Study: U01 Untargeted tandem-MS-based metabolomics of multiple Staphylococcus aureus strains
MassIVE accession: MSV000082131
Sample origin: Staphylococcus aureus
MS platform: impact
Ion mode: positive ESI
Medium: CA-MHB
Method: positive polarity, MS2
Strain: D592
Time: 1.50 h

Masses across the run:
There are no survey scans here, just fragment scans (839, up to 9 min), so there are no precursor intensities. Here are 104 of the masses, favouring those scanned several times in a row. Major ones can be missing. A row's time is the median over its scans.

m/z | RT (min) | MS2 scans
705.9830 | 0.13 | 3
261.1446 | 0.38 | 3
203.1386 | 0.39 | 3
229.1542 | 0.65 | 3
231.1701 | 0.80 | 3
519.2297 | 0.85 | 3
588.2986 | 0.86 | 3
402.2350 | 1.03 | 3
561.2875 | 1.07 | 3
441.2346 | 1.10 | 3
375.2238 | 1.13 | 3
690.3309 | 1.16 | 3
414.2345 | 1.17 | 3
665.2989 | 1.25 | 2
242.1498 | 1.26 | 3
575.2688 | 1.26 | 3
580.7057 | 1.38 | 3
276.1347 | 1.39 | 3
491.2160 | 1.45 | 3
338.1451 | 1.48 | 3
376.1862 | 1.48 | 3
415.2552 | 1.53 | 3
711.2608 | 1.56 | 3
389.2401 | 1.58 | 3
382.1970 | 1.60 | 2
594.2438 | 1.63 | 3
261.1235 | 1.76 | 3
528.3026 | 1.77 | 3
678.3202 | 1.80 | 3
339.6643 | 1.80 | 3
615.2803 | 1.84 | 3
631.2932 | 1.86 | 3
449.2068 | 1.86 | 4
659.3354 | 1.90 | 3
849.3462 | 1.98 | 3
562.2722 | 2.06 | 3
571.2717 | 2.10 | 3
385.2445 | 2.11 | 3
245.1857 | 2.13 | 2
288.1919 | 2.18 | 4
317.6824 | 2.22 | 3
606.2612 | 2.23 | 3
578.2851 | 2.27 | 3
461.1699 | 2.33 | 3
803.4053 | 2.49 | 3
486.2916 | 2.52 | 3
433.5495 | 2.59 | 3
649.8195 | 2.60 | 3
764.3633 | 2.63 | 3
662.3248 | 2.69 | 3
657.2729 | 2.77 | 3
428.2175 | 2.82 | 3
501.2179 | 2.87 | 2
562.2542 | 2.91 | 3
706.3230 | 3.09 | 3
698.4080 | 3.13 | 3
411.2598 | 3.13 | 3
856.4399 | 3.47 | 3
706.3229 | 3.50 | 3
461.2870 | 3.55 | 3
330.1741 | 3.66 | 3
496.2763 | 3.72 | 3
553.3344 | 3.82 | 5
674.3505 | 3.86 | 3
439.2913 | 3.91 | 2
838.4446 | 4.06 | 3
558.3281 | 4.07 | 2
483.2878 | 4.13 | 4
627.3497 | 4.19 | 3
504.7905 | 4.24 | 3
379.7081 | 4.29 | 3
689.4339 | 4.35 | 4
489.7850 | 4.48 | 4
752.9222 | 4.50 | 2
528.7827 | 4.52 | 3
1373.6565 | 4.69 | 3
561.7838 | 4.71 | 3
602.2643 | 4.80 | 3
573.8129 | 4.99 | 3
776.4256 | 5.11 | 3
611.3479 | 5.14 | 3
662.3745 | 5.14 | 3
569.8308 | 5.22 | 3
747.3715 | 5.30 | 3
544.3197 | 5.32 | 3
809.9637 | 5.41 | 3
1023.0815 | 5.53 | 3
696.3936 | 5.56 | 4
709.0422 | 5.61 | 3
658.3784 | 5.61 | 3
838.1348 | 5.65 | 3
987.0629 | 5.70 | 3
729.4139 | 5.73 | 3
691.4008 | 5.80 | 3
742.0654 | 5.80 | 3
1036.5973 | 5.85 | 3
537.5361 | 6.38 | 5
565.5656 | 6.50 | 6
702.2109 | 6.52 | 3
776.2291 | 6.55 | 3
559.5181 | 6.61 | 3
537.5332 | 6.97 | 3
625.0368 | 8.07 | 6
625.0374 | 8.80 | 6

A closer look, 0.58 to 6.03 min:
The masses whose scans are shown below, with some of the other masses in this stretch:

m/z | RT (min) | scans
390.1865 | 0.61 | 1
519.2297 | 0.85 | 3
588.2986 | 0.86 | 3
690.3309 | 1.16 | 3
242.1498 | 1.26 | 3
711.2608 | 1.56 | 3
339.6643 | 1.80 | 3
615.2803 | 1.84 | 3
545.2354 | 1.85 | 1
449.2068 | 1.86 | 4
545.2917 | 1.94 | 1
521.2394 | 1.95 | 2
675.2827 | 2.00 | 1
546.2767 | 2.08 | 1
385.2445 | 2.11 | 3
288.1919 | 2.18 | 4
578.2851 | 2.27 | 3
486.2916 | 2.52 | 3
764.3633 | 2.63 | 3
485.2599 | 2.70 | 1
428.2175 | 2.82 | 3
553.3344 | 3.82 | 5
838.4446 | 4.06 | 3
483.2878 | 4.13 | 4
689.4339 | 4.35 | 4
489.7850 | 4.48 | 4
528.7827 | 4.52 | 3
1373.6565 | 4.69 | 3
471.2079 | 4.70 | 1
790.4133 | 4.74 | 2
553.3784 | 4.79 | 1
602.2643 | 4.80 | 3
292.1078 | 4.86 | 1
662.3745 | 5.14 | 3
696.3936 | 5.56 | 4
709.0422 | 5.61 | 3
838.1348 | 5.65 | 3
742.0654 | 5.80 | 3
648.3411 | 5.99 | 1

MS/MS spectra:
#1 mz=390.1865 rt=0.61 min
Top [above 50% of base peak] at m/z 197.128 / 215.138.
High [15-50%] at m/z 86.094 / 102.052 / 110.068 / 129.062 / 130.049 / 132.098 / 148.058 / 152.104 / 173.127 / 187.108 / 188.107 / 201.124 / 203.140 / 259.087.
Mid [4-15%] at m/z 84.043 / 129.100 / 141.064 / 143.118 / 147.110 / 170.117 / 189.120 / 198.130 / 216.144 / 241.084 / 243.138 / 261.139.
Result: Ion C16H28N3O8+, likely [M+H]+ of C16H27N3O8; structure open. Confidence 0.91.
Assigned peaks:
- m/z 241.084 C15H13O3+
- m/z 215.138 C10H19N2O3+
- m/z 203.140 C9H19N2O3+
- m/z 201.124 C9H17N2O3+
- m/z 197.128 C10H17N2O2+
- m/z 188.107 C12H14NO+
- m/z 187.108 C8H15N2O3+
- m/z 173.127 C8H17N2O2+
- m/z 170.117 C9H16NO2+
- m/z 143.118 C7H15N2O+
- m/z 130.049 C5H8NO3+
- m/z 84.043 C4H6NO+

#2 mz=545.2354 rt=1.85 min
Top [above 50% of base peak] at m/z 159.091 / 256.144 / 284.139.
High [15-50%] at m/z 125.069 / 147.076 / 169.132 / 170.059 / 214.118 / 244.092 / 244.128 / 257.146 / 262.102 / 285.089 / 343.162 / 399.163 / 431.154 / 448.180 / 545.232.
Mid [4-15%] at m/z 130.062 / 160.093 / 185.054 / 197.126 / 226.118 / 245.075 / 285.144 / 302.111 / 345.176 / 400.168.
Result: Ion C25H33N6O8+, likely [M+H]+ of C25H32N6O8; structure open. Confidence 0.99.
Ranked candidates for C25H32N6O8 [M+H]+:
- NC(=O)CCC(NC(=O)C(CC(=O)O)NC(=O)C(Cc1c[nH]c2ccccc12)NC(=O)C1CCCN1)C(=O)O (in silico) (20%)
- none of these (80%)
Assigned peaks:
- m/z 545.232 C25H33N6O8+ precursor
- m/z 448.180 C20H26N5O7+
- m/z 431.154 C20H23N4O7+
- m/z 345.176 C14H25N4O6+
- m/z 302.111 C15H16N3O4+
- m/z 262.102 C9H16N3O6+
- m/z 256.144 C15H18N3O+
- m/z 244.128 C10H18N3O4+
- m/z 244.092 C9H14N3O5+
- m/z 226.118 C10H16N3O3+
- m/z 214.118 C9H16N3O3+
- m/z 170.059 C11H8NO+
- m/z 169.132 C9H17N2O+
- m/z 159.091 C10H11N2+
- m/z 147.076 C5H11N2O3+

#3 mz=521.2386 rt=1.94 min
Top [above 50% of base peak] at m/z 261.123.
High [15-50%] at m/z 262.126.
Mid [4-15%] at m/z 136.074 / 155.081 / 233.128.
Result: The ion is C28H33N4O6+. Confidence 1.00. Class: Carboxylic acids and derivatives.
Assigned peaks:
- m/z 261.123 C14H17N2O3+
- m/z 233.128 C13H17N2O2+
- m/z 155.081 C7H11N2O2+
- m/z 136.074 C8H10NO+

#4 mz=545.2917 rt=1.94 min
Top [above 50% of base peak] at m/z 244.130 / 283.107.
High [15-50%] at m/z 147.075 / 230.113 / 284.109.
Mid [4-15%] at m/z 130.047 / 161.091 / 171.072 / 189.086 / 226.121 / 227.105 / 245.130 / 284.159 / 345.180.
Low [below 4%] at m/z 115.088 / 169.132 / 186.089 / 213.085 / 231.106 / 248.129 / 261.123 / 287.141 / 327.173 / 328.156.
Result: Ion C23H41N6O9+, likely [M+H]+ of C23H40N6O9; structure open. Confidence 0.98.
Assigned peaks:
- m/z 284.159 C13H22N3O4+
- m/z 283.107 C16H15N2O3+
- m/z 230.113 C9H16N3O4+
- m/z 226.121 C15H16NO+
- m/z 189.086 C7H13N2O4+
- m/z 161.091 C6H13N2O3+
- m/z 147.075 C5H11N2O3+

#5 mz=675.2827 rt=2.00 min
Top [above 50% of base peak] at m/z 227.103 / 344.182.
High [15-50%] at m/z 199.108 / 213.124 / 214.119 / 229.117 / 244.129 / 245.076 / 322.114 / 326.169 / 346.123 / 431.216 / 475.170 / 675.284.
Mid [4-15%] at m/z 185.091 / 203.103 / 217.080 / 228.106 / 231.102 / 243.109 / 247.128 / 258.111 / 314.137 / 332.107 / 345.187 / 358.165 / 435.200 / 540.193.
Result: Ion C27H43N6O14+, likely [M+H]+ of C27H42N6O14; structure open. Confidence 0.98. Class: Polypeptides.
Assigned peaks:
- m/z 675.284 C27H43N6O14+ precursor
- m/z 540.193 C22H30N5O11+
- m/z 326.169 C15H24N3O5+
- m/z 258.111 C15H16NO3+
- m/z 217.080 C8H13N2O5+
- m/z 213.124 C10H17N2O3+
- m/z 199.108 C9H15N2O3+
- m/z 185.091 C8H13N2O3+

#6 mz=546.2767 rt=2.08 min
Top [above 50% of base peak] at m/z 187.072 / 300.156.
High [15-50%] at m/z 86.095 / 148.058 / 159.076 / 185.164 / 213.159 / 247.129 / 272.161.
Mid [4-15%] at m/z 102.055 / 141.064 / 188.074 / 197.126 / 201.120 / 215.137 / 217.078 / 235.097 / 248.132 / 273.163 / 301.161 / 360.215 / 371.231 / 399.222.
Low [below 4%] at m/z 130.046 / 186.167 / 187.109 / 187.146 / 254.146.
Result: Ion C23H40N5O10+, likely [M+H]+ of C23H39N5O10; structure open. Confidence 1.00.
Assigned peaks:
- m/z 371.231 C22H31N2O3+
- m/z 360.215 C21H30NO4+
- m/z 247.129 C10H19N2O5+
- m/z 215.137 C10H19N2O3+
- m/z 213.159 C11H21N2O2+
- m/z 187.072 C7H11N2O4+
- m/z 185.164 C10H21N2O+
- m/z 159.076 C6H11N2O3+
- m/z 102.055 C4H8NO2+
- m/z 86.095 C5H12N+

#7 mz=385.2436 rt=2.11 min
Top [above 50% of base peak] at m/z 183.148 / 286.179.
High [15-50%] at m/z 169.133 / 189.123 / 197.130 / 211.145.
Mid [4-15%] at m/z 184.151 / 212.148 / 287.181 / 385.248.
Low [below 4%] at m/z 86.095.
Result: Ion C18H33N4O5+, likely [M+H]+ of C18H32N4O5; structure open. Confidence 1.00. Class: Polypeptides.
Ranked candidates for C18H32N4O5 [M+H]+:
- CC(C)CC(NC(=O)C1CCCN1C(=O)C(N)C(C)C)C(=O)NCC(=O)O (in silico) (17%)
- CCC(C)C(NC(=O)C1CCCN1C(=O)C(N)C(C)C)C(=O)NCC(=O)O (in silico) (5%)
- none of these (78%)
Assigned peaks:
- m/z 211.145 C11H19N2O2+
- m/z 197.130 C15H17+
- m/z 189.123 C8H17N2O3+
- m/z 183.148 C10H19N2O+
- m/z 169.133 C9H17N2O+

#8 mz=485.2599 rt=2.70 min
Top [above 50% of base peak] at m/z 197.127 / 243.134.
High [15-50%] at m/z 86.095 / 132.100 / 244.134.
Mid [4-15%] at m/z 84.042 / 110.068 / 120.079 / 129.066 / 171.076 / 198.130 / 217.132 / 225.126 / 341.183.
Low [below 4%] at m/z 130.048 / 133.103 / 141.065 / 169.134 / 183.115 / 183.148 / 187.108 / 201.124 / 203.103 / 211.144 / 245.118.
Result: The ion is C22H37N4O8+. Confidence 0.98.
Assigned peaks:
- m/z 244.134 C15H18NO2+
- m/z 243.134 C11H19N2O4+
- m/z 225.126 C16H17O+
- m/z 217.132 C13H17N2O+
- m/z 197.127 C10H17N2O2+
- m/z 171.076 C7H11N2O3+
- m/z 129.066 C5H9N2O2+
- m/z 120.079 C8H10N+
- m/z 86.095 C5H12N+

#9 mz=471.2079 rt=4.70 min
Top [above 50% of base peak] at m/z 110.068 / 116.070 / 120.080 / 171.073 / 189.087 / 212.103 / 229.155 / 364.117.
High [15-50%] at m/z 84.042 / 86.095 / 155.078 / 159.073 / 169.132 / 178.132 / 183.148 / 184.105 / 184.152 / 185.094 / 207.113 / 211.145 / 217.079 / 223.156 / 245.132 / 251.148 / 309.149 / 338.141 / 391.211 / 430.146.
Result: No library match. Formula: undetermined. Small ions: 116.070 C5H10NO2+, 86.095 C5H12N+.

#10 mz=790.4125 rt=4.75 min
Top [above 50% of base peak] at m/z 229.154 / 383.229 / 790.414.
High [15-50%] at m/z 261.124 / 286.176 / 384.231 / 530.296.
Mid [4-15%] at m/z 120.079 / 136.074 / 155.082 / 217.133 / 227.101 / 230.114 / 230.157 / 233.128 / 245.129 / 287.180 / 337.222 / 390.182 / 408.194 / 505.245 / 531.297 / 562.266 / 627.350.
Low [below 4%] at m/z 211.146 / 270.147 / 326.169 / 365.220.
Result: [M+H]+ of C41H55N7O9; probably CCC(C)C(NC(=O)C1CCCN1C(=O)CNC(=O)C1CCCN1C(=O)C(Cc1ccccc1)NC(=O)C1CCCN1C(=O)C(N)Cc1ccc(O)cc1)C(=O)O or a near isomer. Confidence 0.72.
Assigned peaks:
- m/z 790.414 C41H56N7O9+ precursor
- m/z 562.266 C30H36N5O6+
- m/z 365.220 C23H29N2O2+
- m/z 245.129 C14H17N2O2+
- m/z 233.128 C13H17N2O2+
- m/z 229.154 C11H21N2O3+
- m/z 217.133 C13H17N2O+
- m/z 155.082 C7H11N2O2+
- m/z 136.074 C8H10NO+
- m/z 120.079 C8H10N+

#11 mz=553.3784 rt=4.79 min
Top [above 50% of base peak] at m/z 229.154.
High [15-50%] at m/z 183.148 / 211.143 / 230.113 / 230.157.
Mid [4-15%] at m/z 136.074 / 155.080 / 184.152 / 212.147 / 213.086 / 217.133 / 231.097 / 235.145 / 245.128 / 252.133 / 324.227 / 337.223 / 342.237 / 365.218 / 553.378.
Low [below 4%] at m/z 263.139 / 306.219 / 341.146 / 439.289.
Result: Ion C28H50N5O6+, likely [M+H]+ of C28H49N5O6; structure open. What was isolated is the M+1 isotope of that ion. Confidence 0.84.

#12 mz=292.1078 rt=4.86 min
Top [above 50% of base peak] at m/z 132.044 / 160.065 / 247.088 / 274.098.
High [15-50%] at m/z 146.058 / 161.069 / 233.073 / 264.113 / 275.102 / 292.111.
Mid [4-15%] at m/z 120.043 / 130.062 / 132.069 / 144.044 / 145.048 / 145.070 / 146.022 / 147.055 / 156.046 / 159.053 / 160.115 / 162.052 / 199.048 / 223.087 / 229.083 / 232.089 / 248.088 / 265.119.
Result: Ion C17H14N3O2+, likely [M+H]+ of C17H13N3O2; structure open. Confidence 0.96.
Assigned peaks:
- m/z 274.098 C17H12N3O+
- m/z 264.113 C16H14N3O+
- m/z 223.087 C14H11N2O+
- m/z 199.048 C11H7N2O2+
- m/z 147.055 C8H7N2O+
- m/z 146.058 C9H8NO+
- m/z 144.044 C9H6NO+
- m/z 132.044 C8H6NO+
- m/z 120.043 C7H6NO+

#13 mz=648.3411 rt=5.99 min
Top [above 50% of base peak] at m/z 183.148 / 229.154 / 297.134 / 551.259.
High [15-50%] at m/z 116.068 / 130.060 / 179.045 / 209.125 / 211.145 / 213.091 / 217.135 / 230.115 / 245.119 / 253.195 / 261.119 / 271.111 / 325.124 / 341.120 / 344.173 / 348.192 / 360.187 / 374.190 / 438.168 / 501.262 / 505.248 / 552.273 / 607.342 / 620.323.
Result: Formula C38H42FN7O2 ([M+H]+), rings plus double bonds: 21. No structure assigned.
Assigned peaks:
- m/z 360.187 C23H23FN3+
- m/z 341.120 C21H14FN4+
- m/z 297.134 C16H17N4O2+
- m/z 245.119 C13H14FN4+
- m/z 217.135 C10H18FN2O2+
- m/z 213.091 C14H13O2+
- m/z 211.145 C11H19N2O2+
- m/z 183.148 C10H19N2O+
- m/z 130.060 C4H8N3O2+

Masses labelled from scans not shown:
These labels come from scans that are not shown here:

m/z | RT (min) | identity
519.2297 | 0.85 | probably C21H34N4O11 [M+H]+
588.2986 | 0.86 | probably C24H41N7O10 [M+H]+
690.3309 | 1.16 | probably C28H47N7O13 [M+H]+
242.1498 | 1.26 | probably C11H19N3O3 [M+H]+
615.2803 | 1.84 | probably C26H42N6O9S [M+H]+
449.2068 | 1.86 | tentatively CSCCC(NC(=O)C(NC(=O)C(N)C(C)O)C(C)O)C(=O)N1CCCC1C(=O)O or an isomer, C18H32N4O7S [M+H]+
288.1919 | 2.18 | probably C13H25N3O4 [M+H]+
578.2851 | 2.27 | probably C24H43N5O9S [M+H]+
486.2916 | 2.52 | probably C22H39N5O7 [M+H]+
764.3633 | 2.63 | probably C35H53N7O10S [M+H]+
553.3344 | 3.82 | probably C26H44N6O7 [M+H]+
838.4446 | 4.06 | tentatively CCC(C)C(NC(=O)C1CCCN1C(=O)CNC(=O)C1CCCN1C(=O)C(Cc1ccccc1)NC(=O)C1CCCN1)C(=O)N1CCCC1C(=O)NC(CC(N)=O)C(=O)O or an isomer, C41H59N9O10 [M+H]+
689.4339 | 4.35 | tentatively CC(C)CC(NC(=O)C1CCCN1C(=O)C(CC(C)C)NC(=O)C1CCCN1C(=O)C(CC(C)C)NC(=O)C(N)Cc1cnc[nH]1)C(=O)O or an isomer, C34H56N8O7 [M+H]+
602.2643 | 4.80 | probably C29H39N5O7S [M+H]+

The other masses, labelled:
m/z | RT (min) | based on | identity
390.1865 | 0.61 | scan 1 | probably C16H27N3O8 [M+H]+
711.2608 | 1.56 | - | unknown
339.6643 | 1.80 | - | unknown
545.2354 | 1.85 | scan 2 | probably C25H32N6O8 [M+H]+
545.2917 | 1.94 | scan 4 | probably C23H40N6O9 [M+H]+
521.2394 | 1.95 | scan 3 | C28H33N4O6+
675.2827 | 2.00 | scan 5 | probably C27H42N6O14 [M+H]+
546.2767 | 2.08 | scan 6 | probably C23H39N5O10 [M+H]+
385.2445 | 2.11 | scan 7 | probably C18H32N4O5 [M+H]+
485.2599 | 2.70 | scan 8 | C22H37N4O8+
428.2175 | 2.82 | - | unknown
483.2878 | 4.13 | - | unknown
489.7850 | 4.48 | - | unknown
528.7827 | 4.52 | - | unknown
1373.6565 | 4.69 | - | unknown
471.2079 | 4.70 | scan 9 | unknown
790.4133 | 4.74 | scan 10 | likely CCC(C)C(NC(=O)C1CCCN1C(=O)CNC(=O)C1CCCN1C(=O)C(Cc1ccccc1)NC(=O)C1CCCN1C(=O)C(N)Cc1ccc(O)cc1)C(=O)O or an isomer, C41H55N7O9 [M+H]+
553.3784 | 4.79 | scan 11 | perhaps an isotope peak of C28H50N5O6+
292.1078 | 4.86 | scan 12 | probably C17H13N3O2 [M+H]+
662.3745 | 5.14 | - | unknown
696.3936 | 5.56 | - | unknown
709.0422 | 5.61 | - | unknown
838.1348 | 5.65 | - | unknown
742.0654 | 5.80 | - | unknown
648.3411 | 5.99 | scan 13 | probably C38H42FN7O2 [M+H]+